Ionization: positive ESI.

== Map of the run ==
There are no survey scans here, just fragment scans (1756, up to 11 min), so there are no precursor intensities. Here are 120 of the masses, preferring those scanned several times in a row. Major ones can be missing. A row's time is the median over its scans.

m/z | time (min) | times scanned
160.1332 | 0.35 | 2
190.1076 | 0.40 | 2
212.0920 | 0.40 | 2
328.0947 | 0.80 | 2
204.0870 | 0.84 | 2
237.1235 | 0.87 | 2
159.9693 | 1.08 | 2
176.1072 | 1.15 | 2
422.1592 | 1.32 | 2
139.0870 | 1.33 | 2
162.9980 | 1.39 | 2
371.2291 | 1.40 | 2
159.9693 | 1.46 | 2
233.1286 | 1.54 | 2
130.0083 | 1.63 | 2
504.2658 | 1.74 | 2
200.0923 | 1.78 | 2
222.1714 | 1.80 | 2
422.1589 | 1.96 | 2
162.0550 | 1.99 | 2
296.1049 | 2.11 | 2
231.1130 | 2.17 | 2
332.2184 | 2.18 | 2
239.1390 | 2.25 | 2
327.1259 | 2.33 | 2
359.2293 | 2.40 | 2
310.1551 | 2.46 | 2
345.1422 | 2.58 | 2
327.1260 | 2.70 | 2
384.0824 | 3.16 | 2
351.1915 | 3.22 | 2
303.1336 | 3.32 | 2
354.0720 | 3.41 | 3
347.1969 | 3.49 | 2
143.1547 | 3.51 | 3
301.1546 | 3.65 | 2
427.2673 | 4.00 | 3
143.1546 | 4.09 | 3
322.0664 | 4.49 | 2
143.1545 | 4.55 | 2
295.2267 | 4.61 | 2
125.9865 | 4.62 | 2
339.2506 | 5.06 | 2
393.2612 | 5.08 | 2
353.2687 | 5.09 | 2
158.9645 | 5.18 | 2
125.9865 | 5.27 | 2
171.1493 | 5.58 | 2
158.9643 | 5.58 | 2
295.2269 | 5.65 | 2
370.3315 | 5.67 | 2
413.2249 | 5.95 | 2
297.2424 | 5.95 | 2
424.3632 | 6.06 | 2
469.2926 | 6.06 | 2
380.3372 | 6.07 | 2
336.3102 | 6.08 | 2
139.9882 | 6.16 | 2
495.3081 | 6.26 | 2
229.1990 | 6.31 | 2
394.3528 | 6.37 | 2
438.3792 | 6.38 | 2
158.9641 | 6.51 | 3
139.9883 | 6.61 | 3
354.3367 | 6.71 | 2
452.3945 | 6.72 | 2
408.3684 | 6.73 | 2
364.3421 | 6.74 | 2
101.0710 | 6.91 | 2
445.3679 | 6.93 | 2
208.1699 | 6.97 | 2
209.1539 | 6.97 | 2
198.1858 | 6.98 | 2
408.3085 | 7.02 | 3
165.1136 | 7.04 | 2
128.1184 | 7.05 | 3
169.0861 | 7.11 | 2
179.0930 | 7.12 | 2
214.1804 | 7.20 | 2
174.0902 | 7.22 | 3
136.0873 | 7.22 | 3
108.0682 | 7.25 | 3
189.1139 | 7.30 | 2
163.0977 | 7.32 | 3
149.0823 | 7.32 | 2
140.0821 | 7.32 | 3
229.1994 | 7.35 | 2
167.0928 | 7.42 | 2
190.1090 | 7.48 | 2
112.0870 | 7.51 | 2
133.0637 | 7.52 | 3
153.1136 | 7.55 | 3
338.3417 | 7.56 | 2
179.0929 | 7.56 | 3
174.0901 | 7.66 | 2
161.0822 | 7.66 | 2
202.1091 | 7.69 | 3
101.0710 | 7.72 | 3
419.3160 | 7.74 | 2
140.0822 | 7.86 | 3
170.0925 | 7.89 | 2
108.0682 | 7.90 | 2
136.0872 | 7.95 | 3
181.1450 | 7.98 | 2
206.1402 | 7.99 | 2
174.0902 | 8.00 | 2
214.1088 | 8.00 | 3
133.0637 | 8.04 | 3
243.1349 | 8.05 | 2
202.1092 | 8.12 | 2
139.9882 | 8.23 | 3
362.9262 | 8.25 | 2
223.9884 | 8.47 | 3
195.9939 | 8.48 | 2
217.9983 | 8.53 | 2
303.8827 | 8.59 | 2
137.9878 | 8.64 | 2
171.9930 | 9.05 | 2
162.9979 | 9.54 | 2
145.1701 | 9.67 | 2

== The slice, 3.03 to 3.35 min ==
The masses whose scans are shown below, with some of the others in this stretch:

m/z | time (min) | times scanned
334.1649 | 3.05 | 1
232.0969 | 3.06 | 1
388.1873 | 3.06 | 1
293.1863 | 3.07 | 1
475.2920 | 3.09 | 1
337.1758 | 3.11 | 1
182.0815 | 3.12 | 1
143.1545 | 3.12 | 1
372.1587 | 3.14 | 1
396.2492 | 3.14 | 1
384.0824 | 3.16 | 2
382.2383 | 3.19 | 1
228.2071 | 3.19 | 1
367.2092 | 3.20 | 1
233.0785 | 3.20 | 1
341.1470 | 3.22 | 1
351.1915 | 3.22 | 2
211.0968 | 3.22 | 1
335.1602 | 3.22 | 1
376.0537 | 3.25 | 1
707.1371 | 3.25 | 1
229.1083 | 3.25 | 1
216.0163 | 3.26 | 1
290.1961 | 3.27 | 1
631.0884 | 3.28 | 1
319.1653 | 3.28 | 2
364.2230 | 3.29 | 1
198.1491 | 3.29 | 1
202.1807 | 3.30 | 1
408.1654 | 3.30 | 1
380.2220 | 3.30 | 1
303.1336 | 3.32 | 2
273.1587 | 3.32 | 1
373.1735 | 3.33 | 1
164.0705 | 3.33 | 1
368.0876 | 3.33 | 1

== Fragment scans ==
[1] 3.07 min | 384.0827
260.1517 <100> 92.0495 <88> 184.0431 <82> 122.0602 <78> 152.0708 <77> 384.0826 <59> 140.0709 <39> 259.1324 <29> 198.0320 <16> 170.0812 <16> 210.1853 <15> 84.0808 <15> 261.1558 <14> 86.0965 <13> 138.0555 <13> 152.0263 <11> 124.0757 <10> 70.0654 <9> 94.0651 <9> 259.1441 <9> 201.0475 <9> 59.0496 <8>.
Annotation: Ion formula C16H16F2N3O4S+; adduct and structure open. Estimated probability 1.00. Likely class: Benzimidazoles.
Assigned peaks: 384.0826 = C16H16F2N3O4S+ (precursor); 152.0708 = C8H10NO2+; 140.0709 = C7H10NO2+; 124.0757 = C7H10NO+; 122.0602 = C7H8NO+; 94.0651 = C6H8N+; 92.0495 = C6H6N+; 86.0965 = C5H12N+; 84.0808 = C5H10N+; 70.0654 = C4H8N+; 59.0496 = C3H7O+

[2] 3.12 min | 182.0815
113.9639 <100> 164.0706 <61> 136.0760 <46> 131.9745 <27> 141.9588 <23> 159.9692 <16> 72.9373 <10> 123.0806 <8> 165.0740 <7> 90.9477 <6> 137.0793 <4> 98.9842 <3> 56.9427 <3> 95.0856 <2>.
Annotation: C9H12NO3+; most likely C9H11NO3 as [M+H]+. No structure assigned. Some main peaks are unassigned, so the spectrum may be mixed.

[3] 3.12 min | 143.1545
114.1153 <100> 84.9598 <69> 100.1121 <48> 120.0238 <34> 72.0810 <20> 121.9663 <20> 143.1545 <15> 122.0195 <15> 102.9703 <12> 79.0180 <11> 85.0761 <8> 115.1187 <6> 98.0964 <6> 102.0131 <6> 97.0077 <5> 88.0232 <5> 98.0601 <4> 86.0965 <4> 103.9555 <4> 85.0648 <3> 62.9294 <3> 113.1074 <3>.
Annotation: C8H19N2+; most likely C8H18N2 as [M+H]+. No structure assigned. Estimated probability 0.73.
Assigned peaks: 143.1545 = C8H19N2+ (precursor); 100.1121 = C6H14N+ loss of C2H5N; 98.0964 = C6H12N+ loss of C2H7N; 86.0965 = C5H12N+ loss of C3H7N; 85.0761 = C4H9N2+ loss of C4H10; 72.0810 = C4H10N+ loss of C4H9N

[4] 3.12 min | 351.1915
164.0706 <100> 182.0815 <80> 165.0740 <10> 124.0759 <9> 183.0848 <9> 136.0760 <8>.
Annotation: Tentative formulas, best first: C18H27N2O5+, score 0.83. If right, neutral C18H26N2O5, [M+H]+. Under C18H27N2O5+: assigned ions: 182.0815 C9H12NO3+, 164.0706 C9H10NO2+, 136.0760 C8H10NO+, 124.0759 C7H10NO+.

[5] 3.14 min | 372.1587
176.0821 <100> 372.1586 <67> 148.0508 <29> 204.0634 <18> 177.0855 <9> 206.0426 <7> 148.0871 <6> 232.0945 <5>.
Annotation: Trazodone, O=c1n(CCCN2CCN(c3cccc(Cl)c3)CC2)nc2ccccn12; C19H22ClN5O, [M+H]+. No standard was run. Estimated probability 0.98. Likely class: Diazinanes.
Assigned peaks: 372.1586 = C19H23ClN5O+ (precursor); 176.0821 = C9H10N3O+ loss of C10H13ClN2; 148.0871 = C8H10N3+; 148.0508 = C7H6N3O+
Candidates for C19H22ClN5O [M+H]+, with the chance of each: Trazodone, O=c1n(CCCN2CCN(c3cccc(Cl)c3)CC2)nc2ccccn12 (98%); none of these (2%)

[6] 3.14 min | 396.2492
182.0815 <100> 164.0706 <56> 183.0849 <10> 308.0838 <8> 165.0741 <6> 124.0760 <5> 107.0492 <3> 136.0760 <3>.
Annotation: Tentative formulas, best first: C20H34N3O5+, score 0.67. If right, neutral C20H33N3O5, [M+H]+. Under C20H34N3O5+: peaks explained: 182.0815 C9H12NO3+, 164.0706 C9H10NO2+, 124.0760 C7H10NO+.

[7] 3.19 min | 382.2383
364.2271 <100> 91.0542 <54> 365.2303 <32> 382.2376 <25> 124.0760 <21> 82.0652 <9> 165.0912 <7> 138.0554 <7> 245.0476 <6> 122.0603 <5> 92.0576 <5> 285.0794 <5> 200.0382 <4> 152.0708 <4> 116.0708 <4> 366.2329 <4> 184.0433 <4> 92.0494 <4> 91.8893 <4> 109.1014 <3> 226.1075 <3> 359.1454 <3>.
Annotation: C24H32NO3+; most likely C24H31NO3 as [M+H]+. No structure assigned. Estimated probability 0.84. Likely class: Piperidines.
Assigned peaks: 382.2376 = C24H32NO3+ (precursor); 364.2271 = C24H30NO2+ loss of H2O; 165.0912 = C10H13O2+; 152.0708 = C8H10NO2+; 138.0554 = C7H8NO2+; 124.0760 = C7H10NO+; 122.0603 = C7H8NO+; 91.0542 = C7H7+; 82.0652 = C5H8N+
Candidates for C24H31NO3 [M+H]+, with the chance of each: COc1cc2c(cc1OC)C(O)C(CC1CCN(Cc3ccccc3)CC1)C2 (40%); none of these (60%)

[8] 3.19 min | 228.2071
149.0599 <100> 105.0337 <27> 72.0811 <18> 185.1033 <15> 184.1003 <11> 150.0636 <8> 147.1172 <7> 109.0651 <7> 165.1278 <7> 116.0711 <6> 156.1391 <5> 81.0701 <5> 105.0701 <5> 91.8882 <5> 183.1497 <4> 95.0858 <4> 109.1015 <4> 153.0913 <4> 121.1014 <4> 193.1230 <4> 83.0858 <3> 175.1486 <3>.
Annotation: Best ion formula, uncertain: C12H26N3O+. The call may need more than this one scan. Some main peaks are unassigned, so the spectrum may be mixed.

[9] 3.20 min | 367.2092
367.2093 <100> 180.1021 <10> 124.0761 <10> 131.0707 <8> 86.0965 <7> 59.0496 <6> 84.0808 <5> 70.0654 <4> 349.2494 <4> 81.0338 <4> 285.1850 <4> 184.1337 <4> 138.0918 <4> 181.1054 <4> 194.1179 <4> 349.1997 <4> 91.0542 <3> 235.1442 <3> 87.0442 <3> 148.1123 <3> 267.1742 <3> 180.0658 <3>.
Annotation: Neutral losses: H2O to 349.1997. Fragments with one fitting formula: 148.1123 C10H14N+, 138.0918 C8H12NO+, 131.0707 C6H11O3+, 124.0761 C7H10NO+, 91.0542 C7H7+, 87.0442 C4H7O2+, 86.0965 C5H12N+, 84.0808 C5H10N+, 81.0338 C5H5O+, 70.0654 C4H8N+, 59.0496 C3H7O+. Possible markers: 91.0542 (benzyl or tropylium), 86.0965 (leucine or isoleucine immonium), 84.0808 (lysine or pipecolate immonium).

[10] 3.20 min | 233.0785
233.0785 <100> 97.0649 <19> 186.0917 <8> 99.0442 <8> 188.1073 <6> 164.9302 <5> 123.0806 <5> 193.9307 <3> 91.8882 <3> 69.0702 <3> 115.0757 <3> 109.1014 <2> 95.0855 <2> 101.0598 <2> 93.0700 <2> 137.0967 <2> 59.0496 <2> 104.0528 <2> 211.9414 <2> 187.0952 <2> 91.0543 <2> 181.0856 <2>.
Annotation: Best ion formula, uncertain: C11H14NaO4+. A better scan would help confirm this. Estimated probability 0.72.
Assigned peaks: 233.0785 = C11H14NaO4+ (precursor); 181.0856 = C10H13O3+ loss of CHNaO; 137.0967 = C9H13O+ loss of C2HNaO3; 123.0806 = C8H11O+ loss of C3H3NaO3; 115.0757 = C6H11O2+ loss of C5H3NaO2; 109.1014 = C8H13+ loss of C3HNaO4; 101.0598 = C5H9O2+ loss of C6H5NaO2; 99.0442 = C5H7O2+ loss of C6H7NaO2; 97.0649 = C6H9O+ loss of C5H5NaO3; 95.0855 = C7H11+ loss of C4H3NaO4; 93.0700 = C7H9+ loss of C4H5NaO4; 91.0543 = C7H7+ loss of C4H7NaO4; 69.0702 = C5H9+ loss of C6H5NaO4; 59.0496 = C3H7O+ loss of C8H7NaO3

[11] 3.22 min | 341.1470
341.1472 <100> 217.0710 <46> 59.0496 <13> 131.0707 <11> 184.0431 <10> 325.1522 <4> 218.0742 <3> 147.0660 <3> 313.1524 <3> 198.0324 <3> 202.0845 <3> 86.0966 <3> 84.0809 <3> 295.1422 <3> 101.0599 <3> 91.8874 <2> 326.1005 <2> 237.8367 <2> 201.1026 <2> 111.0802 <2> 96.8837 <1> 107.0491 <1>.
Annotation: Best ion formula, uncertain: C17H22N2NaO4+. Estimated probability 0.74.
Assigned peaks: 341.1472 = C17H22N2NaO4+ (precursor); 313.1524 = C16H22N2NaO3+ loss of CO; 295.1422 = C16H20N2NaO2+ loss of CH2O2; 217.0710 = C10H12NNaO3+•; 202.0845 = C10H13NNaO2+ loss of C7H9NO2; 147.0660 = C6H11O4+ loss of C11H11N2Na; 131.0707 = C6H11O3+; 101.0599 = C5H9O2+; 86.0966 = C5H12N+; 84.0809 = C5H10N+; 59.0496 = C3H7O+

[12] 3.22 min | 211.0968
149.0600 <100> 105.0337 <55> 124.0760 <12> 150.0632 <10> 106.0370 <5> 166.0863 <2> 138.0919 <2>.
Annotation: [M+H]+ of C11H14O4, probably 2-(2-Hydroxyethoxy)ethyl benzoate, O=C(OCCOCCO)c1ccccc1. Estimated probability 0.75. Likely class: Benzene and substituted derivatives.
Assigned peaks: 149.0600 = C9H9O2+ loss of C2H6O2; 105.0337 = C7H5O+ benzoyl
Candidates for C11H14O4 [M+H]+, with the chance of each: 2-(2-Hydroxyethoxy)ethyl benzoate, O=C(OCCOCCO)c1ccccc1 (75%); none of these (25%)

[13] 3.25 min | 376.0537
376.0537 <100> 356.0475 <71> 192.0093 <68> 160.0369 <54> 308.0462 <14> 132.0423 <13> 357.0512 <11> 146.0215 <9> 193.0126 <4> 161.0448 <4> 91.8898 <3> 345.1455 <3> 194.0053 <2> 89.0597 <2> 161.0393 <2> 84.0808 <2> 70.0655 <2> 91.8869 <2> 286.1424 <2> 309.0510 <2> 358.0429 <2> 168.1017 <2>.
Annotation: [M+Na]+ of C15H13F2N3O3S, probably 4'-O-Demethyl pantoprazole sulfide, COc1c(CSc2nc3ccc(OC(F)F)cc3[nH]2)[nH]ccc1=O. Estimated probability 0.75. Likely class: Benzimidazoles.
Assigned peaks: 376.0537 = C15H13F2N3NaO3S+ (precursor); 356.0475 = C15H12FN3NaO3S+ loss of HF; 308.0462 = C14H11N3NaO2S+ loss of CH2F2O; 160.0369 = C7H7NNaO2+; 146.0215 = C6H5NNaO2+; 132.0423 = C6H7NNaO+
Candidates for C15H13F2N3O3S [M+Na]+, with the chance of each: 4'-O-Demethyl pantoprazole sulfide, COc1c(CSc2nc3ccc(OC(F)F)cc3[nH]2)[nH]ccc1=O (75%); COc1c[nH]c(CSc2nc3ccc(OC(F)F)cc3[nH]2)cc1=O (in silico) (3%); none of these (22%)

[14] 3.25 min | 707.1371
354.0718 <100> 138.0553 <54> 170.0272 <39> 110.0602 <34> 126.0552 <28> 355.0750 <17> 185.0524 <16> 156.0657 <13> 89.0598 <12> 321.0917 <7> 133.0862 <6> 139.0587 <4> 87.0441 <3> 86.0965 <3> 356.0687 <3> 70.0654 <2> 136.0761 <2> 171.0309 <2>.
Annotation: Comes out with scan 13, and the two masses fit one molecule, C15H13F2N3O3S, as [M+Na]+ there and [2M+H]+ here. [2M+H]+ of C15H13F2N3O3S; best candidate, uncertain: 4'-O-Demethyl pantoprazole sulfide, COc1c(CSc2nc3ccc(OC(F)F)cc3[nH]2)[nH]ccc1=O. Estimated probability 0.69. Likely class: Benzimidazoles. Another ion of the same compound would help confirm this.
Assigned peaks: 126.0552 = C6H8NO2+; 110.0602 = C6H8NO+

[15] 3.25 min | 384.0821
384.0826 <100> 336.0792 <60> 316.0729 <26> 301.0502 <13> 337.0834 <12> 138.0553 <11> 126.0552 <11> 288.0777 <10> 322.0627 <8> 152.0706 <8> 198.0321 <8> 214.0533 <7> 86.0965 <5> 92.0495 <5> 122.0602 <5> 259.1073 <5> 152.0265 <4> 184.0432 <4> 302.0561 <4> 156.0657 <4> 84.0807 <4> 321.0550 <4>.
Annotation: Best ion formula, uncertain: C16H16F2N3O4S+. Estimated probability 0.84. Likely class: Benzimidazoles.
Assigned peaks: 384.0826 = C16H16F2N3O4S+ (precursor); 336.0792 = C15H12F2N3O4+ loss of CH4S; 316.0729 = C15H11FN3O4+; 288.0777 = C14H11FN3O3+ loss of C2H5FOS; 259.1073 = C14H15N2O3+ loss of C2HF2NOS; 214.0533 = C9H12NO3S+ loss of C7H4F2N2O; 152.0706 = C8H10NO2+; 138.0553 = C7H8NO2+; 126.0552 = C6H8NO2+; 122.0602 = C7H8NO+; 92.0495 = C6H6N+; 86.0965 = C5H12N+; 84.0807 = C5H10N+

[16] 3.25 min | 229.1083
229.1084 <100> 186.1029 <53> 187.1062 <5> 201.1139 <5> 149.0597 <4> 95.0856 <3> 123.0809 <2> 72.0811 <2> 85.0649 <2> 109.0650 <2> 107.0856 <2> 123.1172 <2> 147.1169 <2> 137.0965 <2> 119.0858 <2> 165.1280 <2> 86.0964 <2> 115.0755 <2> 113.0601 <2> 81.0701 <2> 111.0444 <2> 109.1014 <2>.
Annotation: Best ion formula, uncertain: C12H13N4O+. Estimated probability 0.72.
Assigned peaks: 229.1084 = C12H13N4O+ (precursor); 201.1139 = C11H13N4+ loss of CO; 186.1029 = C11H12N3+ loss of HNCO; 123.0809 = C8H11O+ loss of C4H2N4; 109.0650 = C7H9O+ loss of C5H4N4; 107.0856 = C8H11+ loss of C4H2N4O; 85.0649 = C5H9O+ loss of C7H4N4
Candidates for C12H12N4O [M+H]+, with the chance of each: CC1(C)CC2(C)OC(=N)C1(C#N)C2(C#N)C#N (39%); none of these (61%)

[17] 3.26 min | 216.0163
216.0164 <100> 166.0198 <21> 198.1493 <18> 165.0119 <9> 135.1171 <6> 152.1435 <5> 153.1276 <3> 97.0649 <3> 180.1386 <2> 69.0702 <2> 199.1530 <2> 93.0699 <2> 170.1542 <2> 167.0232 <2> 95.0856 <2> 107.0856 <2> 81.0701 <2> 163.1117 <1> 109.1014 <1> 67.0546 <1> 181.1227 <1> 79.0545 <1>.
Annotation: Unassigned.

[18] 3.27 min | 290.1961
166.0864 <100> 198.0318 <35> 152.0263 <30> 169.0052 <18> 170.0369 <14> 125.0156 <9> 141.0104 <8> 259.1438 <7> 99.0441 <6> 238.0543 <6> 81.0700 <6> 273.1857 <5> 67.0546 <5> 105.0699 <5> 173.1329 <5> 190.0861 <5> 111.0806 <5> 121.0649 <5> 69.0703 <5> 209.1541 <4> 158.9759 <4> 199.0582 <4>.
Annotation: Fragments with one fitting formula: 99.0441 C5H7O2+, 81.0700 C6H9+, 67.0546 C5H7+.

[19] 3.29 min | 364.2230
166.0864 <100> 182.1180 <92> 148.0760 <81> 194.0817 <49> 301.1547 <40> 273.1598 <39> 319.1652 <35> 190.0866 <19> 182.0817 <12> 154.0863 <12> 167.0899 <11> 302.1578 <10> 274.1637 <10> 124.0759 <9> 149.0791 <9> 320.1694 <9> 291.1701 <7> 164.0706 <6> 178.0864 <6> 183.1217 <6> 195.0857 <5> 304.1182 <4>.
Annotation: Best ion formula, uncertain: C19H30N3O4+. Another ion of the same compound would help confirm this. Estimated probability 0.70.
Assigned peaks: 319.1652 = C17H23N2O4+ loss of C2H7N; 301.1547 = C17H21N2O3+; 291.1701 = C16H23N2O3+ loss of C3H7NO; 273.1598 = C16H21N2O2+ loss of C3H9NO2; 194.0817 = C10H12NO3+ loss of C9H18N2O; 190.0866 = C11H12NO2+ loss of C8H18N2O2; 182.1180 = C10H16NO2+ loss of C9H14N2O2; 182.0817 = C9H12NO3+ loss of C10H18N2O; 178.0864 = C10H12NO2+ loss of C9H18N2O2; 166.0864 = C9H12NO2+ loss of C10H18N2O2; 164.0706 = C9H10NO2+; 154.0863 = C8H12NO2+; 148.0760 = C9H10NO+; 124.0759 = C7H10NO+

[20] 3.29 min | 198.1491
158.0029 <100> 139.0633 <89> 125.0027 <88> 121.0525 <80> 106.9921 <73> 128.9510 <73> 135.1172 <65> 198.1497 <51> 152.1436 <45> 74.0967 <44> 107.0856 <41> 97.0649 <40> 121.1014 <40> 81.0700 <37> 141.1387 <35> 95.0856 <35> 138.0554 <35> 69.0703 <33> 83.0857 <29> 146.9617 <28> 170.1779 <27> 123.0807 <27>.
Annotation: Best ion formula, uncertain: C11H20NO2+. A better scan would help confirm this.

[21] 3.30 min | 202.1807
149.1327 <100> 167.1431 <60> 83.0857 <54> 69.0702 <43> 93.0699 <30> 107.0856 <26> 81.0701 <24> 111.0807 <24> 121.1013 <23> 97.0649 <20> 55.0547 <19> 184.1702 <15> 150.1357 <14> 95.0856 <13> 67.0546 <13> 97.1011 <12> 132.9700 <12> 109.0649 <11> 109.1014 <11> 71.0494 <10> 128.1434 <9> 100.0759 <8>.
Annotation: Ion formula C11H24NO2+; adduct and structure open. Estimated probability 1.00.
Assigned peaks: 184.1702 = C11H22NO+ loss of H2O; 167.1431 = C11H19O+ loss of H2O + NH3; 149.1327 = C11H17+ loss of 2 H2O + NH3; 128.1434 = C8H18N+ loss of C3H6O2; 121.1013 = C9H13+; 111.0807 = C7H11O+; 109.1014 = C8H13+; 109.0649 = C7H9O+; 107.0856 = C8H11+; 100.0759 = C5H10NO+ loss of C6H14O; 97.1011 = C7H13+ loss of C4H11NO2; 97.0649 = C6H9O+; 95.0856 = C7H11+; 93.0699 = C7H9+; 83.0857 = C6H11+ loss of C5H13NO2; 81.0701 = C6H9+; 71.0494 = C4H7O+ loss of C7H17NO; 69.0702 = C5H9+ loss of C6H15NO2; 67.0546 = C5H7+; 55.0547 = C4H7+ loss of C7H17NO2

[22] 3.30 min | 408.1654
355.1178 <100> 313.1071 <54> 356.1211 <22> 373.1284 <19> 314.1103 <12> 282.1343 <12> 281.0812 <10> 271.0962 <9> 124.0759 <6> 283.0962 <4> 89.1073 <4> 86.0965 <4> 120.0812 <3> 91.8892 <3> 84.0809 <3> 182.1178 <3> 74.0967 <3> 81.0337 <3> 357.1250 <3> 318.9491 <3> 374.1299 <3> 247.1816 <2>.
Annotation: [M+NH4]+ of C20H22O8; best candidate, uncertain: COc1cc(CCC(=O)O)cc(-c2cc(CCC(=O)O)cc(OC)c2O)c1O. Estimated probability 0.62.
Assigned peaks: 373.1284 = C20H21O7+ loss of H2O + NH3; 355.1178 = C20H19O6+ loss of 2 H2O + NH3; 313.1071 = C18H17O5+; 283.0962 = C17H15O4+; 282.1343 = C14H20NO5+ loss of C6H6O3; 281.0812 = C17H13O4+; 271.0962 = C16H15O4+ loss of C4H11NO4
Candidates for C20H22O8 [M+NH4]+, with the chance of each: COc1cc(CCC(=O)O)cc(-c2cc(CCC(=O)O)cc(OC)c2O)c1O (62%); none of these (38%)

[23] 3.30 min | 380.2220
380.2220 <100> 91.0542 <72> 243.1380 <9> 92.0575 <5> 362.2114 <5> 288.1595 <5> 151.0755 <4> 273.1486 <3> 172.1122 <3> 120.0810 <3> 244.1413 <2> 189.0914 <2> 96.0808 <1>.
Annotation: Putatively donepezil (C24H29NO3, [M+H]+): COc1cc2c(cc1OC)C(=O)C(CC1CCN(Cc3ccccc3)CC1)C2. (Piperidines).
Assigned peaks: 380.2220 = C24H30NO3+ (precursor); 362.2114 = C24H28NO2+ loss of H2O; 288.1595 = C17H22NO3+ loss of C7H8; 273.1486 = C17H21O3+ loss of C7H9N; 243.1380 = C16H19O2+ loss of C8H11NO; 189.0914 = C12H13O2+ loss of C12H17NO; 172.1122 = C12H14N+; 151.0755 = C9H11O2+; 120.0810 = C8H10N+; 96.0808 = C6H10N+; 91.0542 = C7H7+ benzyl/tropylium

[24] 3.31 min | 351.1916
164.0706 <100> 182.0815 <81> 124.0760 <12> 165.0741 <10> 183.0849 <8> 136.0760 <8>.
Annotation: Best ion formula, uncertain: C18H27N2O5+. Another ion of the same compound would help confirm this. Estimated probability 0.58.
Assigned peaks: 182.0815 = C9H12NO3+ loss of C9H15NO2; 164.0706 = C9H10NO2+ loss of C9H17NO3; 136.0760 = C8H10NO+; 124.0760 = C7H10NO+

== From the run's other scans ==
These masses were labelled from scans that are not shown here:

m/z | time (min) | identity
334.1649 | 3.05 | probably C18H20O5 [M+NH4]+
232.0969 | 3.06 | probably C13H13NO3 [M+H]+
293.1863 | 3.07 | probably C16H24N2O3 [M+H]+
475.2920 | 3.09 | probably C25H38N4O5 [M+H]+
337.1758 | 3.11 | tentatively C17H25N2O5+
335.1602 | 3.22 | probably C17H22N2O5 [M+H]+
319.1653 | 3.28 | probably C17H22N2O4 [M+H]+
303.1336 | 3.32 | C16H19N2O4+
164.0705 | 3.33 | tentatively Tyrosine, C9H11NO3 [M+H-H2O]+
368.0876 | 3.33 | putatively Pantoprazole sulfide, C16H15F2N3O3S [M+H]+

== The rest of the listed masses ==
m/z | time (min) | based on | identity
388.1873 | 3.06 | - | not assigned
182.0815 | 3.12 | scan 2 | probably C9H11NO3 [M+H]+ (the spectrum may be mixed)
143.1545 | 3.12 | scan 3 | probably C8H18N2 [M+H]+
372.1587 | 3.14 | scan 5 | Trazodone, C19H22ClN5O [M+H]+
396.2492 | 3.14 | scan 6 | not assigned
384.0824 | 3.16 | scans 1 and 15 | C16H16F2N3O4S+
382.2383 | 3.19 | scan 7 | probably C24H31NO3 [M+H]+
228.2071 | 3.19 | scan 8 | tentatively C12H26N3O+ (the spectrum may be mixed)
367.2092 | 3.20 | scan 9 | not assigned
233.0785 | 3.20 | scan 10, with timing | probably [M+Na]+ of the molecule that gives 211.0968 (likely 2-(2-Hydroxyethoxy)ethyl benzoate), usually a lab contaminant
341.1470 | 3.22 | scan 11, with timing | probably [M+Na]+ of the molecule that gives 319.1653 (C17H22N2O4)
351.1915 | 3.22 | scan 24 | tentatively C18H27N2O5+
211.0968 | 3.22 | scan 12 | likely 2-(2-Hydroxyethoxy)ethyl benzoate, C11H14O4 [M+H]+, usually a lab contaminant
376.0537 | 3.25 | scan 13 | likely 4'-O-Demethyl pantoprazole sulfide, C15H13F2N3O3S [M+Na]+
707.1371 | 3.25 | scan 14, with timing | probably [2M+H]+ of the molecule that gives 376.0537 (likely 4'-O-Demethyl pantoprazole sulfide)
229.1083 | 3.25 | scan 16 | tentatively C12H13N4O+
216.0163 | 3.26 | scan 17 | not assigned
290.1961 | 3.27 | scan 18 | not assigned
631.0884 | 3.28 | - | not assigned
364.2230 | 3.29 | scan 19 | tentatively C19H30N3O4+
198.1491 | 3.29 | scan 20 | tentatively C11H20NO2+
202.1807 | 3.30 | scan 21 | C11H24NO2+
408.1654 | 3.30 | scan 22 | tentatively COc1cc(CCC(=O)O)cc(-c2cc(CCC(=O)O)cc(OC)c2O)c1O, C20H22O8 [M+NH4]+
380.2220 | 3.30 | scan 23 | putatively donepezil, C24H29NO3 [M+H]+
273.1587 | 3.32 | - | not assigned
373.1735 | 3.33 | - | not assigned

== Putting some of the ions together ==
- At 3.22 min, 2 masses probably come from one molecule, likely 2-(2-Hydroxyethoxy)ethyl benzoate (C11H14O4), usually a lab contaminant: 211.0968 [M+H]+ and 233.0785 [M+Na]+.
- At 3.25 min, 2 masses probably come from one molecule, likely 4'-O-Demethyl pantoprazole sulfide (C15H13F2N3O3S): 376.0537 [M+Na]+ and 707.1371 [2M+H]+.
- At 3.28 min, 2 masses probably come from one molecule, C17H22N2O4: 319.1653 [M+H]+ and 341.1470 [M+Na]+.